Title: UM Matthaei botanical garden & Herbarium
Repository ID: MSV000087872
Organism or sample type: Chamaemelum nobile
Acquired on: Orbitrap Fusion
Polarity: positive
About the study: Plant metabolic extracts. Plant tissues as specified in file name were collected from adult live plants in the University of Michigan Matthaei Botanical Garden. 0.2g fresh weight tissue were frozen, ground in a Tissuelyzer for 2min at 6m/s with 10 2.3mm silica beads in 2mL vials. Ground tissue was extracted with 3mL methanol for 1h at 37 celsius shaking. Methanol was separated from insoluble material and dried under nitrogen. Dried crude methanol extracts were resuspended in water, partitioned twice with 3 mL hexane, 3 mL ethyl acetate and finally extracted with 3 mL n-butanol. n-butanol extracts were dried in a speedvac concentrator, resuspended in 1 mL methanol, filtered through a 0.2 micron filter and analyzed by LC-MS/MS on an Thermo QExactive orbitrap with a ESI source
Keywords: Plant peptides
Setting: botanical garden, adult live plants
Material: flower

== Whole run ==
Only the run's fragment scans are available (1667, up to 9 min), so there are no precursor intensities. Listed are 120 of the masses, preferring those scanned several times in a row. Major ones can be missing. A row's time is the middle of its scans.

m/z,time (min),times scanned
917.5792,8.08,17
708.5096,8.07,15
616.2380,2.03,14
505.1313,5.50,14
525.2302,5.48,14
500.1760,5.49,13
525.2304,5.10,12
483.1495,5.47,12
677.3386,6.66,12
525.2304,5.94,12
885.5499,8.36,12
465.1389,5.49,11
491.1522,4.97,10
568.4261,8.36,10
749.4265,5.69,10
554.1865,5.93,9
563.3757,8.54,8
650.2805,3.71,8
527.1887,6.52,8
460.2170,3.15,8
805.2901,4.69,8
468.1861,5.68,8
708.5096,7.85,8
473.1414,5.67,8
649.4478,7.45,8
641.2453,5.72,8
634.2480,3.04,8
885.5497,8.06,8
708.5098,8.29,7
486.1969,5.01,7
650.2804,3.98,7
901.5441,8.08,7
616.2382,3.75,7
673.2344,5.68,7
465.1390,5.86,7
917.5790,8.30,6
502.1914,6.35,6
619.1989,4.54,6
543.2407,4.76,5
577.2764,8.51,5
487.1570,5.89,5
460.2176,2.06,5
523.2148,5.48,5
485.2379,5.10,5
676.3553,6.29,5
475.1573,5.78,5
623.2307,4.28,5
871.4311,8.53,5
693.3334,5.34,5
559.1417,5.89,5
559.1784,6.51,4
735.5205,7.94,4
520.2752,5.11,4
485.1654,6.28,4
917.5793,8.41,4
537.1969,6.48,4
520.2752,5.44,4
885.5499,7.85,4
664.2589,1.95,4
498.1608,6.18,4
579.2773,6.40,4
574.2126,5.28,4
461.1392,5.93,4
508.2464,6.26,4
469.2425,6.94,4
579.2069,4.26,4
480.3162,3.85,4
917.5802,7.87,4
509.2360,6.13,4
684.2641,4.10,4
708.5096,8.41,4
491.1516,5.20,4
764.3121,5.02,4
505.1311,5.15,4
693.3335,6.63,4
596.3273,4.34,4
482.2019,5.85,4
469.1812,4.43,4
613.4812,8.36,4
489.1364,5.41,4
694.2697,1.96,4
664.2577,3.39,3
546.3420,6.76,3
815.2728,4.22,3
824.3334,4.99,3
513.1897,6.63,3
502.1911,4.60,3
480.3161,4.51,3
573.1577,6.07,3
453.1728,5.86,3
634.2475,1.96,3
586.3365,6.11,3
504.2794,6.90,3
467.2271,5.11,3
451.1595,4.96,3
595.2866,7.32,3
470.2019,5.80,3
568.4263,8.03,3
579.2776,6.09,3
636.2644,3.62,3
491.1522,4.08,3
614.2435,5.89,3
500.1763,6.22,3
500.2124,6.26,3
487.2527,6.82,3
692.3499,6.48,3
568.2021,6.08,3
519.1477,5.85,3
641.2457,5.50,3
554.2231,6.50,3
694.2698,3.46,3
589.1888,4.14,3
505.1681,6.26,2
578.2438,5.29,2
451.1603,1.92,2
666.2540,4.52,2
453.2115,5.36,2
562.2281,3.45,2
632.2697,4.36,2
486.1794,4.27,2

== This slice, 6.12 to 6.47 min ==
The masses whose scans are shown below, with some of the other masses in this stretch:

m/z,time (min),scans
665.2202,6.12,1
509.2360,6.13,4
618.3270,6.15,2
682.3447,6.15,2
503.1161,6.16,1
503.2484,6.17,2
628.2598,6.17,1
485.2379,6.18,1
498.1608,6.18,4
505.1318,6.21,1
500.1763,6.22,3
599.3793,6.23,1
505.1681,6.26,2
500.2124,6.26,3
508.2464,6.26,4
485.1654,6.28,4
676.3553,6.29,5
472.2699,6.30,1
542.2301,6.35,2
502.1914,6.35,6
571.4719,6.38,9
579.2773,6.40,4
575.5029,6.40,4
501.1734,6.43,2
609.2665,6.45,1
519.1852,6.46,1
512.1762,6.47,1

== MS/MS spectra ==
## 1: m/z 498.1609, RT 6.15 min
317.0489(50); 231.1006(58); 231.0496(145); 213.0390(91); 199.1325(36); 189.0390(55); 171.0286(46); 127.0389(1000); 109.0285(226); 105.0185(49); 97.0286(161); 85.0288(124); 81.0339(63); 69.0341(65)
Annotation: Likely formula C22H24O12 ([M+NH4]+, ion C22H28NO12+). Estimated probability 0.97.
Peaks:
- 69.0341 C4H5O+
- 81.0339 C5H5O+
- 85.0288 C4H5O2+
- 97.0286 C5H5O2+
- 105.0185 C3H5O4+
- 109.0285 C6H5O2+
- 127.0389 C6H7O3+
- 171.0286 C7H7O5+
- 189.0390 C7H9O6+
- 213.0390 C9H9O6+
- 231.0496 C9H11O7+
- 231.1006 C14H15O3+

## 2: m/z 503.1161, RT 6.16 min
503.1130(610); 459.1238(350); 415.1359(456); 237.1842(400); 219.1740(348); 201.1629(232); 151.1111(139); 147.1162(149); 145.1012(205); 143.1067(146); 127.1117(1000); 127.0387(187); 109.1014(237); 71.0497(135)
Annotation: Comes out with scan 1, and together they fit one molecule, C22H24O12, as [M+NH4]+ there and [M+Na]+ here. Without that clue: Fragments with one fitting formula: 147.1162 C11H15+, 145.1012 C11H13+, 109.1014 C8H13+, 71.0497 C4H7O+. Tentative formulas, best first: C20H27N2O9S2+ 0.10. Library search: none.

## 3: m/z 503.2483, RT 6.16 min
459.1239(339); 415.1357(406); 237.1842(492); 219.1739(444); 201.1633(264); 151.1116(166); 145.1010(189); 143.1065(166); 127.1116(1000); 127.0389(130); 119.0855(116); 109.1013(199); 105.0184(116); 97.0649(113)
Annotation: Composition C24H39O11+; not identified further. Estimated probability 1.00.
Peaks:
- 97.0649 C6H9O+
- 105.0184 C3H5O4+
- 109.1013 C8H13+
- 119.0855 C9H11+
- 127.0389 C6H7O3+
- 127.1116 C8H15O+
- 143.1065 C8H15O2+
- 145.1010 C11H13+
- 151.1116 C10H15O+
- 201.1633 C15H21+
- 219.1739 C15H23O+
- 237.1842 C15H25O2+

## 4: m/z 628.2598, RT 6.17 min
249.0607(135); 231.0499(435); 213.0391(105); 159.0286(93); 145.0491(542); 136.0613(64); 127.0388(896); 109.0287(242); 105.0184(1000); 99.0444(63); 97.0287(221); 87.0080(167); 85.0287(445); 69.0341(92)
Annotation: Likely formula C29H38O14 ([M+NH4]+, ion C29H42NO14+). Estimated probability 0.86.
Peaks:
- 69.0341 C4H5O+
- 85.0287 C4H5O2+
- 87.0080 C3H3O3+
- 97.0287 C5H5O2+
- 99.0444 C5H7O2+
- 105.0184 C3H5O4+
- 109.0287 C6H5O2+
- 127.0388 C6H7O3+
- 145.0491 C6H9O4+
- 159.0286 C6H7O5+
- 213.0391 C9H9O6+
- 231.0499 C9H11O7+
- 249.0607 C9H13O8+

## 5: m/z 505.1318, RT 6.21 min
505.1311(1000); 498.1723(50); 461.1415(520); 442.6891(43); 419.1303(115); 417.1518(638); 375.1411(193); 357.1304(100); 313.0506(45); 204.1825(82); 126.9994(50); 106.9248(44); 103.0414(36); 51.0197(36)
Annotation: Ion formula probably C22H26NaO12+. Estimated probability 0.55.
Peaks:
- 126.9994 C3H4NaO4+
- 357.1304 C18H22NaO6+
- 375.1411 C18H24NaO7+
- 417.1518 C20H26NaO8+
- 419.1303 C19H24NaO9+
- 461.1415 C21H26NaO10+
- 505.1311 C22H26NaO12+ precursor

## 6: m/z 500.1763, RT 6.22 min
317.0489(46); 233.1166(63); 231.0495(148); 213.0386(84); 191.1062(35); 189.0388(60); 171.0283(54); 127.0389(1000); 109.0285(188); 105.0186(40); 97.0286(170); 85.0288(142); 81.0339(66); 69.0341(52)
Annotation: Likely formula C22H26O12 ([M+NH4]+, ion C22H30NO12+). Estimated probability 0.97.
Peaks:
- 69.0341 C4H5O+
- 81.0339 C5H5O+
- 85.0288 C4H5O2+
- 97.0286 C5H5O2+
- 109.0285 C6H5O2+
- 127.0389 C6H7O3+
- 171.0283 C7H7O5+
- 189.0388 C7H9O6+
- 213.0386 C9H9O6+
- 231.0495 C9H11O7+
- 233.1166 C14H17O3+

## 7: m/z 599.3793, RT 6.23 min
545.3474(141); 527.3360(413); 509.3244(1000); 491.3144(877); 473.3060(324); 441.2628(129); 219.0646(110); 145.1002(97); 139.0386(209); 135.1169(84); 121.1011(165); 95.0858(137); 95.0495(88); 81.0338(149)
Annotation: Likely formula C32H54O10 ([M+H]+, ion C32H55O10+). Estimated probability 0.91.
Peaks:
- 81.0338 C5H5O+
- 95.0495 C6H7O+
- 95.0858 C7H11+
- 121.1011 C9H13+
- 135.1169 C10H15+
- 139.0386 C7H7O3+
- 219.0646 C12H11O4+
- 509.3244 C32H45O5+
- 527.3360 C32H47O6+
- 545.3474 C32H49O7+

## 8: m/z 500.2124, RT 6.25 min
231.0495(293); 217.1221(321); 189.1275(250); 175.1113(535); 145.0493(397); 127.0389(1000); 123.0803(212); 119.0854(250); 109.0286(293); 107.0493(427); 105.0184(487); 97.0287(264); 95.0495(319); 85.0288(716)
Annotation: Likely formula C23H30O11 ([M+NH4]+, ion C23H34NO11+). Estimated probability 0.99.
Peaks:
- 85.0288 C4H5O2+
- 95.0495 C6H7O+
- 97.0287 C5H5O2+
- 105.0184 C3H5O4+
- 107.0493 C7H7O+
- 109.0286 C6H5O2+
- 119.0854 C9H11+
- 123.0803 C8H11O+
- 127.0389 C6H7O3+
- 145.0493 C6H9O4+
- 175.1113 C12H15O+
- 189.1275 C13H17O+
- 217.1221 C14H17O2+
- 231.0495 C9H11O7+

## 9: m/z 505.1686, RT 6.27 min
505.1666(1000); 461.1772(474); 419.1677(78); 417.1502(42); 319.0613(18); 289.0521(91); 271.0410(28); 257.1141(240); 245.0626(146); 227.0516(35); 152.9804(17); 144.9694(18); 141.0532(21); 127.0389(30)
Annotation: Appears at about the same time as scan 8, and the two masses fit one molecule, C23H30O11, as [M+NH4]+ there and [M+Na]+ here. The ion is then C23H30NaO11+.
Peaks:
- 127.0389 C6H7O3+
- 141.0532 C5H10NaO3+
- 245.0626 C8H14NaO7+
- 257.1141 C14H18NaO3+
- 289.0521 C9H14NaO9+
- 417.1502 C20H26NaO8+
- 419.1677 C20H28NaO8+
- 461.1772 C22H30NaO9+
- 505.1666 C23H30NaO11+ precursor

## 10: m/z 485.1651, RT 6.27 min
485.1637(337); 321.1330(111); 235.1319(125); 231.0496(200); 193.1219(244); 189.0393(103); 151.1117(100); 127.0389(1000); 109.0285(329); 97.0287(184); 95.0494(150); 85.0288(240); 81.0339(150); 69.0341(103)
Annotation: Likely formula C22H28O12 ([M+H]+, ion C22H29O12+). Estimated probability 0.85.
Peaks:
- 69.0341 C4H5O+
- 81.0339 C5H5O+
- 85.0288 C4H5O2+
- 95.0494 C6H7O+
- 97.0287 C5H5O2+
- 109.0285 C6H5O2+
- 127.0389 C6H7O3+
- 151.1117 C10H15O+
- 189.0393 C7H9O6+
- 193.1219 C12H17O2+
- 231.0496 C9H11O7+
- 235.1319 C14H19O3+
- 321.1330 C17H21O6+
- 485.1637 C22H29O12+ precursor

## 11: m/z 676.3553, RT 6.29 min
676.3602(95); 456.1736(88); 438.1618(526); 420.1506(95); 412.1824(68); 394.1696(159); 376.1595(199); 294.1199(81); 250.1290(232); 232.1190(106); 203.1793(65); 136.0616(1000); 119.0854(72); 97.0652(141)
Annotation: Ion formula probably C32H54NO14+. This ion alone may not settle the call. Estimated probability 0.67.
Peaks:
- 97.0652 C6H9O+
- 119.0854 C9H11+
- 203.1793 C15H23+
- 232.1190 C10H18NO5+
- 250.1290 C10H20NO6+
- 294.1199 C11H20NO8+
- 376.1595 C16H26NO9+
- 394.1696 C16H28NO10+
- 412.1824 C16H30NO11+
- 420.1506 C17H26NO11+
- 438.1618 C17H28NO12+
- 456.1736 C17H30NO13+
- 676.3602 C32H54NO14+ precursor

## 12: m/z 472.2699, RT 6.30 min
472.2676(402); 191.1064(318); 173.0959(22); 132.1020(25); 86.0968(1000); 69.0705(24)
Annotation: Ion formula probably C27H38NO6+. A better scan would help confirm this. Estimated probability 0.81.
Peaks:
- 86.0968 C5H12N+
- 191.1064 C12H15O2+
- 472.2676 C27H38NO6+ precursor

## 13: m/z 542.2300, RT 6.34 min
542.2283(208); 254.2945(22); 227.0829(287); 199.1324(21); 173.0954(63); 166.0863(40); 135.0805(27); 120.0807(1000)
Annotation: Fragments with one fitting formula: 120.0807 C8H10N+. Tentative formulas, best first: C29H37NO7P+ 0.34. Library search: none.

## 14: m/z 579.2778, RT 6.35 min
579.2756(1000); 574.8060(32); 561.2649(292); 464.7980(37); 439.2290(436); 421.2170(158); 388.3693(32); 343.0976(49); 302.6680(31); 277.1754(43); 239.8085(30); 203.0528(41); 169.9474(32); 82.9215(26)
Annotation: Likely formula C28H44O11 ([M+Na]+, ion C28H44NaO11+). A better scan would help confirm this. Estimated probability 0.86.
Peaks:
- 203.0528 C6H12NaO6+
- 439.2290 C21H36NaO8+
- 561.2649 C28H42NaO10+
- 579.2756 C28H44NaO11+ precursor

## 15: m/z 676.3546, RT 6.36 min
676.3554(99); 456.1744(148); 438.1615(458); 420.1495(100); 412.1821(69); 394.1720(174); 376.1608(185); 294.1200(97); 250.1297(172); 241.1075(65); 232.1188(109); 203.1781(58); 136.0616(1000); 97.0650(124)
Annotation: Ion formula probably C32H54NO14+. This ion alone may not settle the call. Estimated probability 0.82.
Peaks:
- 97.0650 C6H9O+
- 232.1188 C10H18NO5+
- 241.1075 C12H17O5+
- 250.1297 C10H20NO6+
- 294.1200 C11H20NO8+
- 376.1608 C16H26NO9+
- 394.1720 C16H28NO10+
- 412.1821 C16H30NO11+
- 420.1495 C17H26NO11+
- 438.1615 C17H28NO12+
- 676.3554 C32H54NO14+ precursor

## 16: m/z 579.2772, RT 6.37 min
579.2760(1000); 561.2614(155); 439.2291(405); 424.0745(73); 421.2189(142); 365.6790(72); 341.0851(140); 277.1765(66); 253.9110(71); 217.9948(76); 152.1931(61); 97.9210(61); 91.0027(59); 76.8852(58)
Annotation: Likely formula C28H44O11 ([M+Na]+, ion C28H44NaO11+). A better scan would help confirm this. Estimated probability 0.86.
Peaks:
- 91.0027 C2H3O4+
- 277.1765 C15H26NaO3+
- 341.0851 C13H18NaO9+
- 421.2189 C21H34NaO7+
- 439.2291 C21H36NaO8+
- 579.2760 C28H44NaO11+ precursor

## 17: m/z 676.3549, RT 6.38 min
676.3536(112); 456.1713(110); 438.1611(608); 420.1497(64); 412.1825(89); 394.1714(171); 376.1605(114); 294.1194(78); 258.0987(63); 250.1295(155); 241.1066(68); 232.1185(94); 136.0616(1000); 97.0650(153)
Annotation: Ion formula probably C32H54NO14+. This ion alone may not settle the call. Estimated probability 0.81.
Peaks:
- 97.0650 C6H9O+
- 232.1185 C10H18NO5+
- 241.1066 C12H17O5+
- 250.1295 C10H20NO6+
- 258.0987 C11H16NO6+
- 294.1194 C11H20NO8+
- 376.1605 C16H26NO9+
- 394.1714 C16H28NO10+
- 412.1825 C16H30NO11+
- 420.1497 C17H26NO11+
- 438.1611 C17H28NO12+
- 456.1713 C17H30NO13+
- 676.3536 C32H54NO14+ precursor

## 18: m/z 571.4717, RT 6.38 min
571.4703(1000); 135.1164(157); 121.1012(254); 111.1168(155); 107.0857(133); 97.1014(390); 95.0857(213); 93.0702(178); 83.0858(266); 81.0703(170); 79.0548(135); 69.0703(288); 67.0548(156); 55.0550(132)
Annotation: Ion formula probably C37H63O4+.
Peaks:
- 55.0550 C4H7+
- 67.0548 C5H7+
- 69.0703 C5H9+
- 79.0548 C6H7+
- 81.0703 C6H9+
- 83.0858 C6H11+
- 93.0702 C7H9+
- 95.0857 C7H11+
- 97.1014 C7H13+
- 107.0857 C8H11+
- 111.1168 C8H15+
- 121.1012 C9H13+
- 135.1164 C10H15+
- 571.4703 C37H63O4+ precursor

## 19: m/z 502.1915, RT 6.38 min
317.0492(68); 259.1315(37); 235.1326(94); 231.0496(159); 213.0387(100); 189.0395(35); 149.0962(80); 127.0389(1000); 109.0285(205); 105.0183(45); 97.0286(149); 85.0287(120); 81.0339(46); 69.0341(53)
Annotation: Elutes with scan 10, and together they fit one molecule, C22H28O12, as [M+H]+ there and [M+NH4]+ here. So this ion is probably C22H32NO12+.
Peaks:
- 69.0341 C4H5O+
- 81.0339 C5H5O+
- 85.0287 C4H5O2+
- 97.0286 C5H5O2+
- 105.0183 C3H5O4+
- 109.0285 C6H5O2+
- 127.0389 C6H7O3+
- 149.0962 C10H13O+
- 213.0387 C9H9O6+
- 231.0496 C9H11O7+
- 235.1326 C14H19O3+
- 317.0492 C12H13O10+

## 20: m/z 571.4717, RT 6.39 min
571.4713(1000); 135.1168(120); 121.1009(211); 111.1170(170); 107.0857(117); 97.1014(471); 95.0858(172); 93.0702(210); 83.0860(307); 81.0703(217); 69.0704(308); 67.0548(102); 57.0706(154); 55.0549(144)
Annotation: Ion formula probably C37H63O4+.
Peaks:
- 55.0549 C4H7+
- 57.0706 C4H9+
- 67.0548 C5H7+
- 69.0704 C5H9+
- 81.0703 C6H9+
- 83.0860 C6H11+
- 93.0702 C7H9+
- 95.0858 C7H11+
- 97.1014 C7H13+
- 107.0857 C8H11+
- 111.1170 C8H15+
- 121.1009 C9H13+
- 135.1168 C10H15+
- 571.4713 C37H63O4+ precursor

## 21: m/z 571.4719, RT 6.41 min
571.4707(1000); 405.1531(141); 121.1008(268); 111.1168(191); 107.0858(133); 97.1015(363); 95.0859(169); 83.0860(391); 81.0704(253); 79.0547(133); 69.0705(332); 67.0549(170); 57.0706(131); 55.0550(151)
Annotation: Ion formula probably C37H63O4+.
Peaks:
- 55.0550 C4H7+
- 57.0706 C4H9+
- 67.0549 C5H7+
- 69.0705 C5H9+
- 79.0547 C6H7+
- 81.0704 C6H9+
- 83.0860 C6H11+
- 95.0859 C7H11+
- 97.1015 C7H13+
- 107.0858 C8H11+
- 111.1168 C8H15+
- 121.1008 C9H13+
- 571.4707 C37H63O4+ precursor

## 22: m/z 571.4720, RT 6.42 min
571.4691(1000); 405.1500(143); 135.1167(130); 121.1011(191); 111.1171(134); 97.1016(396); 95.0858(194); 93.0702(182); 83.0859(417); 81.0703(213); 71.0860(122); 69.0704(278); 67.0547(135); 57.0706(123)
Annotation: Ion formula probably C37H63O4+.
Peaks:
- 57.0706 C4H9+
- 67.0547 C5H7+
- 69.0704 C5H9+
- 71.0860 C5H11+
- 81.0703 C6H9+
- 83.0859 C6H11+
- 93.0702 C7H9+
- 95.0858 C7H11+
- 97.1016 C7H13+
- 111.1171 C8H15+
- 121.1011 C9H13+
- 135.1167 C10H15+
- 571.4691 C37H63O4+ precursor

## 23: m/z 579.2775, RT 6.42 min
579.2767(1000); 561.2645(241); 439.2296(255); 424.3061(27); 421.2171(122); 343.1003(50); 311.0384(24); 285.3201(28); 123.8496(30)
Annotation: Composition C28H44NaO11+; not identified further. A better scan would help confirm this.

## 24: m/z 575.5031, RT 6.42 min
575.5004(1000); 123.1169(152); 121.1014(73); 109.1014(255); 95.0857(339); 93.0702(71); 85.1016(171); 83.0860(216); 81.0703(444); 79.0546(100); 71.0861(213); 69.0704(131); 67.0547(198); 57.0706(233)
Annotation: Likely formula C37H68O5 ([M+H-H2O]+, ion C37H67O4+). Estimated probability 0.79.
Peaks:
- 57.0706 C4H9+
- 67.0547 C5H7+
- 69.0704 C5H9+
- 71.0861 C5H11+
- 79.0546 C6H7+
- 81.0703 C6H9+
- 83.0860 C6H11+
- 85.1016 C6H13+
- 93.0702 C7H9+
- 95.0857 C7H11+
- 109.1014 C8H13+
- 121.1014 C9H13+
- 123.1169 C9H15+
- 575.5004 C37H67O4+ precursor

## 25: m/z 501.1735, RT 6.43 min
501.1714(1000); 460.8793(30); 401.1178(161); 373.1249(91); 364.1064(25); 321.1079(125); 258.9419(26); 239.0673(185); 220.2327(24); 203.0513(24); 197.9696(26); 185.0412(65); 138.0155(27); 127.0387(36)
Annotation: Likely formula C24H30O10 ([M+Na]+, ion C24H30NaO10+).

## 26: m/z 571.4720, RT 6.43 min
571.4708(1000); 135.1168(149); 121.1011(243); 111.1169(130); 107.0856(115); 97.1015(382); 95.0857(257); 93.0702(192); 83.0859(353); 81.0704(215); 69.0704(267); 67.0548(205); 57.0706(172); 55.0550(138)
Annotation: Ion formula probably C37H63O4+.
Peaks:
- 55.0550 C4H7+
- 57.0706 C4H9+
- 67.0548 C5H7+
- 69.0704 C5H9+
- 81.0704 C6H9+
- 83.0859 C6H11+
- 93.0702 C7H9+
- 95.0857 C7H11+
- 97.1015 C7H13+
- 107.0856 C8H11+
- 111.1169 C8H15+
- 121.1011 C9H13+
- 135.1168 C10H15+
- 571.4708 C37H63O4+ precursor

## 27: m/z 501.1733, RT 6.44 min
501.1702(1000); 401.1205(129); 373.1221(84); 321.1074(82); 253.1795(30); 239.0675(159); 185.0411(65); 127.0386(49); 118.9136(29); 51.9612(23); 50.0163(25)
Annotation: No confident formula. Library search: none.

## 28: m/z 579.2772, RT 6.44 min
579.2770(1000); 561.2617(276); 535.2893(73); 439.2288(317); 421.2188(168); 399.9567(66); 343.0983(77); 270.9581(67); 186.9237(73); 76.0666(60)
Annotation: Ion formula probably C28H44NaO11+. A better scan would help confirm this.

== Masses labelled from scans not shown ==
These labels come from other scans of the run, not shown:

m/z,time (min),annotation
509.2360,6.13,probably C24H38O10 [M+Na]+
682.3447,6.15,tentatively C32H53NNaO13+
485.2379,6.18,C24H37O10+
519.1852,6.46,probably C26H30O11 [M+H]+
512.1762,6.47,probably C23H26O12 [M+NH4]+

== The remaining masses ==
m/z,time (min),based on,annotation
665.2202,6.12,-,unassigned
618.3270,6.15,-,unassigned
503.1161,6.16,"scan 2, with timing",probably [M+Na]+ of the molecule that gives 498.1608 (C22H24O12)
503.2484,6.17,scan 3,C24H39O11+
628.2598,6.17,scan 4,probably C29H38O14 [M+NH4]+
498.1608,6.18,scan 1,probably C22H24O12 [M+NH4]+
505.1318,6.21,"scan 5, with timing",probably [M+Na]+ of the molecule that gives 500.1763 (C22H26O12)
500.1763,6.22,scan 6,probably C22H26O12 [M+NH4]+
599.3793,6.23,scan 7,probably C32H54O10 [M+H]+
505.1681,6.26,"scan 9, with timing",probably [M+Na]+ of the molecule that gives 500.2124 (C23H30O11)
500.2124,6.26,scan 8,probably C23H30O11 [M+NH4]+
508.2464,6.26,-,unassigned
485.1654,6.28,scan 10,probably C22H28O12 [M+H]+
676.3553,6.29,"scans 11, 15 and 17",tentatively C32H54NO14+
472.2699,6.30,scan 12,tentatively C27H38NO6+
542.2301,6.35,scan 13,unassigned
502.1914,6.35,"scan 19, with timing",probably [M+NH4]+ of the molecule that gives 485.1654 (C22H28O12)
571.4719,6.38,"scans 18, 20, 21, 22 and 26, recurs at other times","tentatively C37H63O4+ (perhaps background, or a peak's tail)"
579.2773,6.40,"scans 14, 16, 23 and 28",probably C28H44O11 [M+Na]+
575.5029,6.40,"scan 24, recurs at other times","probably C37H68O5 [M+H-H2O]+ (perhaps background, or a peak's tail)"
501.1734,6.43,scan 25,probably C24H30O10 [M+Na]+
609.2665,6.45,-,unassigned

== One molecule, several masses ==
- At 6.18 min, 2 masses probably come from one molecule, C22H24O12: 498.1608 [M+NH4]+ and 503.1161 [M+Na]+.
- At 6.22 min, 2 masses probably come from one molecule, C22H26O12: 500.1763 [M+NH4]+ and 505.1318 [M+Na]+.
- At 6.26 min, 2 masses probably come from one molecule, C23H30O11: 500.2124 [M+NH4]+ and 505.1681 [M+Na]+.
- At 6.28 min, 2 masses probably come from one molecule, C22H28O12: 485.1654 [M+H]+ and 502.1914 [M+NH4]+.